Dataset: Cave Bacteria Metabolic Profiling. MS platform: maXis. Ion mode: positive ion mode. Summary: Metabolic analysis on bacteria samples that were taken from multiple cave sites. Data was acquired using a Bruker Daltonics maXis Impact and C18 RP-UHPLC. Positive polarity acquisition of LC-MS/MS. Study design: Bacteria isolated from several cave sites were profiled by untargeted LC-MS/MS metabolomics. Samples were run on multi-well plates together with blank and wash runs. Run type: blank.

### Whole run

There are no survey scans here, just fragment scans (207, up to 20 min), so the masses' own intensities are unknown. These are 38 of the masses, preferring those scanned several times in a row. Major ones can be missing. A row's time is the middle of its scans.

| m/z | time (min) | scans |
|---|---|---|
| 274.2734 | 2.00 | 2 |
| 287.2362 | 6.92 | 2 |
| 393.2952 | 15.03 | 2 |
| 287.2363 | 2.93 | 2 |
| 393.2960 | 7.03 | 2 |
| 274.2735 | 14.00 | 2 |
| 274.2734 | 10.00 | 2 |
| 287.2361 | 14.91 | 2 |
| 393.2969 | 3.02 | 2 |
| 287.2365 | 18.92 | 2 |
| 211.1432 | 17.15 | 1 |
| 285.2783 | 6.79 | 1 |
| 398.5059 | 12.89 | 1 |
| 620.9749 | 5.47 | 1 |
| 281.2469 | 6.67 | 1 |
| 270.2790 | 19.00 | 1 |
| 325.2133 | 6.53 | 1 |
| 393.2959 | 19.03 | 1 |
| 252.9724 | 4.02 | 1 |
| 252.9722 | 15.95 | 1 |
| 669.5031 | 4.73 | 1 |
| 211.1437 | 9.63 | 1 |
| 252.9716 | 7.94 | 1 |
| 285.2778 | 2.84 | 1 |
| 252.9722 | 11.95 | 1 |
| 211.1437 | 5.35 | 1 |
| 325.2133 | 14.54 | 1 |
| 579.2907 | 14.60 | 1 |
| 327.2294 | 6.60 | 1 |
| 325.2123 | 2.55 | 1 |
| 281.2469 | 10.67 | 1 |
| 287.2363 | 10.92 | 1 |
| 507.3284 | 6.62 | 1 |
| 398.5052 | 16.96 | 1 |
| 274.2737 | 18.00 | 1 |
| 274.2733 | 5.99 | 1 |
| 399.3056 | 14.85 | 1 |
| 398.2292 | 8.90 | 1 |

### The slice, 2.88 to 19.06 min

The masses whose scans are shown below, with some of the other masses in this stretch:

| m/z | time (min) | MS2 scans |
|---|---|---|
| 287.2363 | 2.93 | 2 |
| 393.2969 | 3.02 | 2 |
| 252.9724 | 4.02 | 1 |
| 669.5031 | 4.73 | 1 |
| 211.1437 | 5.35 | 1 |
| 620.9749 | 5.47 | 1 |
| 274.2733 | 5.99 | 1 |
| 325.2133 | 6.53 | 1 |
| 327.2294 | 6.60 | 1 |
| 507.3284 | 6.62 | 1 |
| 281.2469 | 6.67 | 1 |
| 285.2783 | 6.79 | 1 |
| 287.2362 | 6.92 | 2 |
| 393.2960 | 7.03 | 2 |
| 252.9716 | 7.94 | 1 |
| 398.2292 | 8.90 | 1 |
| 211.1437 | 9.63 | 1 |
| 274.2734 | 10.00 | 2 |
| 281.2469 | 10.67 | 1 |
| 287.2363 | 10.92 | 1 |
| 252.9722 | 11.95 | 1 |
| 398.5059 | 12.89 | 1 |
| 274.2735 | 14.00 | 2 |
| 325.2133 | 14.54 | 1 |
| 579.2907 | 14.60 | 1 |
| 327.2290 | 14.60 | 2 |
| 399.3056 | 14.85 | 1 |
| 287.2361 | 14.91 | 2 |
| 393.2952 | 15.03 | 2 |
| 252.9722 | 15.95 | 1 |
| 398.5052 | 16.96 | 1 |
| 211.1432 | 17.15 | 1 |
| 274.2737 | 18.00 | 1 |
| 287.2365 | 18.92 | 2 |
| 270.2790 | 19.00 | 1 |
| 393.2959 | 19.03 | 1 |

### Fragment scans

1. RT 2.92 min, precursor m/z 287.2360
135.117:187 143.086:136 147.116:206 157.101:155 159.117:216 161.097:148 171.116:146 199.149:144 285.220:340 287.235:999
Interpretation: Composition C20H31O+; not identified further.
Peaks: m/z 135.117 C10H15+ | m/z 143.086 C11H11+ | m/z 147.116 C11H15+ | m/z 157.101 C12H13+ | m/z 159.117 C12H15+ | m/z 161.097 C11H13O+ | m/z 171.116 C13H15+ | m/z 199.149 C15H19+ (loss of C5H12O) | m/z 287.235 precursor

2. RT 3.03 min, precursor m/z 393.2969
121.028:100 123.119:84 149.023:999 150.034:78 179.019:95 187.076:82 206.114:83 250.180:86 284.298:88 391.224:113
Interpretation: Ion formula probably C22H42NaO4+. This scan alone may not settle the call.

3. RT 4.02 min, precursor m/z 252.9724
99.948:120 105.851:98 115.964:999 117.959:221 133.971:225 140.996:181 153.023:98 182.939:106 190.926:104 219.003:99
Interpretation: Reads as inorganic or metal-containing ion. This scan alone may not settle the call.

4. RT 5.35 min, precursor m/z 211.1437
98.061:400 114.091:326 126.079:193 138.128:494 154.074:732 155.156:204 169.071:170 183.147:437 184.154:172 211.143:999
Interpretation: [M+H]+ of C11H18N2O2; a weak lead is Cyclo(proline-leucine), CC(C)CC1NC(=O)C2CCCN2C1=O or something close to it.

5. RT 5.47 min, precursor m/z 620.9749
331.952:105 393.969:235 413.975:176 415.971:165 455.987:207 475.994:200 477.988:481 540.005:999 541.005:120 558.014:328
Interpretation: Reads as inorganic or metal-containing ion.

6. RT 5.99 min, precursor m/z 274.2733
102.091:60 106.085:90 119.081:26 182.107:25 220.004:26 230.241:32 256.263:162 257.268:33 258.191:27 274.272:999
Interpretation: Ion formula probably C16H36NO2+.

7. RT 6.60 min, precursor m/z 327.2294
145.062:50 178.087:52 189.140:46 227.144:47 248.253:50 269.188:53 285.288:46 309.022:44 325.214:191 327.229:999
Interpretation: Ion formula probably C20H32NaO2+. This ion alone may not settle the call.

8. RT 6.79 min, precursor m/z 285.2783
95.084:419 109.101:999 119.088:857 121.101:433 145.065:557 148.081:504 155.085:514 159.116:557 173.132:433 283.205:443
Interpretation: Ion formula probably C18H37O2+. Some main peaks are unassigned, so the spectrum may be mixed.

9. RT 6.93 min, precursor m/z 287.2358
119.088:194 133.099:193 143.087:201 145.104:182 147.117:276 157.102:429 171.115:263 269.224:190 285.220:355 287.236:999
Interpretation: Composition C20H31O+; not identified further.
Peaks: m/z 143.087 C11H11+ | m/z 147.117 C11H15+ | m/z 157.102 C12H13+ | m/z 171.115 C13H15+ | m/z 269.224 C20H29+ (loss of H2O) | m/z 287.236 precursor

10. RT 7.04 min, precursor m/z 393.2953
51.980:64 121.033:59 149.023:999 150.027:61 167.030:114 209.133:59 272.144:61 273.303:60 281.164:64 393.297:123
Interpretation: Ion formula probably C22H42NaO4+. This scan alone may not settle the call.

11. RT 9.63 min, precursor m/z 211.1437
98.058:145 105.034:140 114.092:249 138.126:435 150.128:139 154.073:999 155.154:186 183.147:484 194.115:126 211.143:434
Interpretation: Composition C11H19N2O2+; not identified further. Class: Carboxylic acids and derivatives.
Ranked candidates for C11H18N2O2 [M+H]+: Cyclo(proline-leucine), CC(C)CC1NC(=O)C2CCCN2C1=O 24% | CCCCC1NC(=O)C2CCCN2C1=O 5% | something else 71%
Peaks: m/z 105.034 C7H5O+ | m/z 114.092 C6H12NO+ (loss of C5H7NO) | m/z 138.126 C9H16N+ (loss of C2H3NO2) | m/z 150.128 C10H16N+ (loss of CH3NO2) | m/z 155.154 C9H19N2+ (loss of C2O2) | m/z 183.147 C10H19N2O+ (loss of CO) | m/z 211.143 precursor

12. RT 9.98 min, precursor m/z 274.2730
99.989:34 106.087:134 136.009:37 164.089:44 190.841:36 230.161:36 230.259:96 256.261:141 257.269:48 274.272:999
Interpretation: Ion formula probably C16H36NO2+.

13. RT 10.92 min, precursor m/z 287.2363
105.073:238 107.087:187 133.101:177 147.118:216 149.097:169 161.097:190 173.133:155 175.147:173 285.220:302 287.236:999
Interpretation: Composition C20H31O+; not identified further.
Peaks: m/z 107.087 C8H11+ | m/z 133.101 C10H13+ | m/z 147.118 C11H15+ | m/z 149.097 C10H13O+ | m/z 161.097 C11H13O+ | m/z 173.133 C13H17+ | m/z 175.147 C13H19+ | m/z 287.236 precursor

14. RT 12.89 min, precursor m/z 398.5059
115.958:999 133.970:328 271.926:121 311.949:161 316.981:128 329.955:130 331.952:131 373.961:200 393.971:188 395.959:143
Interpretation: Reads as inorganic or metal-containing ion.

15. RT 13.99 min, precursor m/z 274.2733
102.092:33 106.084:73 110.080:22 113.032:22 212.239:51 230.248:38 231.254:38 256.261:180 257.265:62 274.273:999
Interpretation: Likely formula C16H35NO2 ([M+H]+, ion C16H36NO2+).
Ranked candidates: Palmitic acid, CCCCCCCCCCCCCCCC(=O)O as [M+NH4]+ 19% | Lauryldiethanolamine, CCCCCCCCCCCCN(CCO)CCO as [M+H]+ 8% | something else 73%
Peaks: m/z 102.092 C5H12NO+ | m/z 212.239 C14H30N+ (loss of C2H6O2) | m/z 230.248 C14H32NO+ (loss of C2H4O) | m/z 256.261 C16H34NO+ (loss of H2O) | m/z 274.273 precursor

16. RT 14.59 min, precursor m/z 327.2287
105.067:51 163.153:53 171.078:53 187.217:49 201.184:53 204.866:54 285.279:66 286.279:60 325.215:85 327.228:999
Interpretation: Ion formula probably C20H32NaO2+. This ion alone may not settle the call.

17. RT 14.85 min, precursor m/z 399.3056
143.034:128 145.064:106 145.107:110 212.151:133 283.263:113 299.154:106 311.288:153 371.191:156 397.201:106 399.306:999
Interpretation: Ion formula probably C28H40Na+. This ion alone may not settle the call. Some main peaks are unassigned, so the spectrum may be mixed.

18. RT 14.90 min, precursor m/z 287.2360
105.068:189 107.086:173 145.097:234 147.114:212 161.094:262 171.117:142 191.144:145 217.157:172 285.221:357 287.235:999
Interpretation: Composition C20H31O+; not identified further.

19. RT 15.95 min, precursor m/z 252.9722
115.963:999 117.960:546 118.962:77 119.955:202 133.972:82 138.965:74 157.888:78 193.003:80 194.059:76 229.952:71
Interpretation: Reads as inorganic or metal-containing ion. This scan alone may not settle the call.

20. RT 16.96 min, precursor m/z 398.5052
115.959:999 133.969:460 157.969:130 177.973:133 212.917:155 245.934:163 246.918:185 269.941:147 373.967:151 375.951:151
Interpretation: Reads as inorganic or metal-containing ion. This scan alone may not settle the call.

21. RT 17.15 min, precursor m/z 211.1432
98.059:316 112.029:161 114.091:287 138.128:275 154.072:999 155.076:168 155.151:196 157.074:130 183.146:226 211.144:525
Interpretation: Ion formula probably C11H19N2O2+.

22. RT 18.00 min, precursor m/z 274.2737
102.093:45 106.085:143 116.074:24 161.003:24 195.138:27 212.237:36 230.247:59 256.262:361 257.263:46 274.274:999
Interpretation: Likely formula C16H35NO2 ([M+H]+, ion C16H36NO2+).
Ranked candidates for C16H32O2 [M+NH4]+: Palmitic acid, CCCCCCCCCCCCCCCC(=O)O 19% | something else 81%
Peaks: m/z 102.093 C5H12NO+ | m/z 106.085 C4H12NO2+ | m/z 212.237 C14H30N+ (loss of C2H6O2) | m/z 230.247 C14H32NO+ (loss of C2H4O) | m/z 256.262 C16H34NO+ (loss of H2O) | m/z 274.274 precursor

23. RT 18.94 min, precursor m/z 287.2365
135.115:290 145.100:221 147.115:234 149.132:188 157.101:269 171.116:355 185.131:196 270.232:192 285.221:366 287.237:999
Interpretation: Composition C20H31O+; not identified further.
Peaks: m/z 145.100 C11H13+ | m/z 147.115 C11H15+ | m/z 149.132 C11H17+ | m/z 157.101 C12H13+ | m/z 171.116 C13H15+ | m/z 185.131 C14H17+ | m/z 287.237 precursor

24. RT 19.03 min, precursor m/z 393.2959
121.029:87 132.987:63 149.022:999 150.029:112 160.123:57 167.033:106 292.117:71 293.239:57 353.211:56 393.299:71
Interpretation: Ion formula probably C24H39O4+. The selected precursor is its M+2 isotope peak.

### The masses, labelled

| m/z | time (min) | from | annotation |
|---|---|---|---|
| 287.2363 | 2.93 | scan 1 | C20H31O+ |
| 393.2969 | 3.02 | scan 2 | tentatively C22H42NaO4+ |
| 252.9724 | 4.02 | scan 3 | probably an inorganic or metal-containing ion |
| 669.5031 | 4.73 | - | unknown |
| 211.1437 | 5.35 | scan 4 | tentatively Cyclo(proline-leucine) or an isomer, C11H18N2O2 [M+H]+ |
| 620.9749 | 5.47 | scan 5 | probably an inorganic or metal-containing ion |
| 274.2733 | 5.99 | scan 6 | tentatively C16H36NO2+ |
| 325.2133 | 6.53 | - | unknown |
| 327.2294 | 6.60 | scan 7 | tentatively C20H32NaO2+ |
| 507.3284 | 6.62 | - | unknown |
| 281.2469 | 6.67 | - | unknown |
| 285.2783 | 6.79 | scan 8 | tentatively C18H37O2+ (the spectrum may be mixed) |
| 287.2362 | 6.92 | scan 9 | C20H31O+ |
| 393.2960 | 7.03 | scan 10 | tentatively C22H42NaO4+ |
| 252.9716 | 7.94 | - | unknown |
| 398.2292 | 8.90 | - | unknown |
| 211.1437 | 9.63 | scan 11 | C11H19N2O2+ |
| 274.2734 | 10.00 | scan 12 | tentatively C16H36NO2+ |
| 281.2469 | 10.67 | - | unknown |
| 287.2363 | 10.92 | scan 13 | C20H31O+ |
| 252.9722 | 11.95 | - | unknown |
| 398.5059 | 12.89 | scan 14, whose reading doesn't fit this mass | unknown |
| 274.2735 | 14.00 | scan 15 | probably C16H35NO2 [M+H]+ |
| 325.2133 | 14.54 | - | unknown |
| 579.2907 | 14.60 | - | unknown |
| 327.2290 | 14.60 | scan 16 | tentatively C20H32NaO2+ |
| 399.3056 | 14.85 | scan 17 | tentatively C28H40Na+ (the spectrum may be mixed) |
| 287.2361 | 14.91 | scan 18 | probably C20H31O+ |
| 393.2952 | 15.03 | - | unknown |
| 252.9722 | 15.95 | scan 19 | probably an inorganic or metal-containing ion |
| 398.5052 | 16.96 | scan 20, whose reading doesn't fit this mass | unknown |
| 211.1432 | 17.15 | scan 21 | tentatively C11H19N2O2+ |
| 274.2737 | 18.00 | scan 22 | probably C16H35NO2 [M+H]+ |
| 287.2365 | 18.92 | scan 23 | C20H31O+ |
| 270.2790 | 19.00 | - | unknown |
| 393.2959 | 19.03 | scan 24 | perhaps an isotope peak of C24H39O4+ |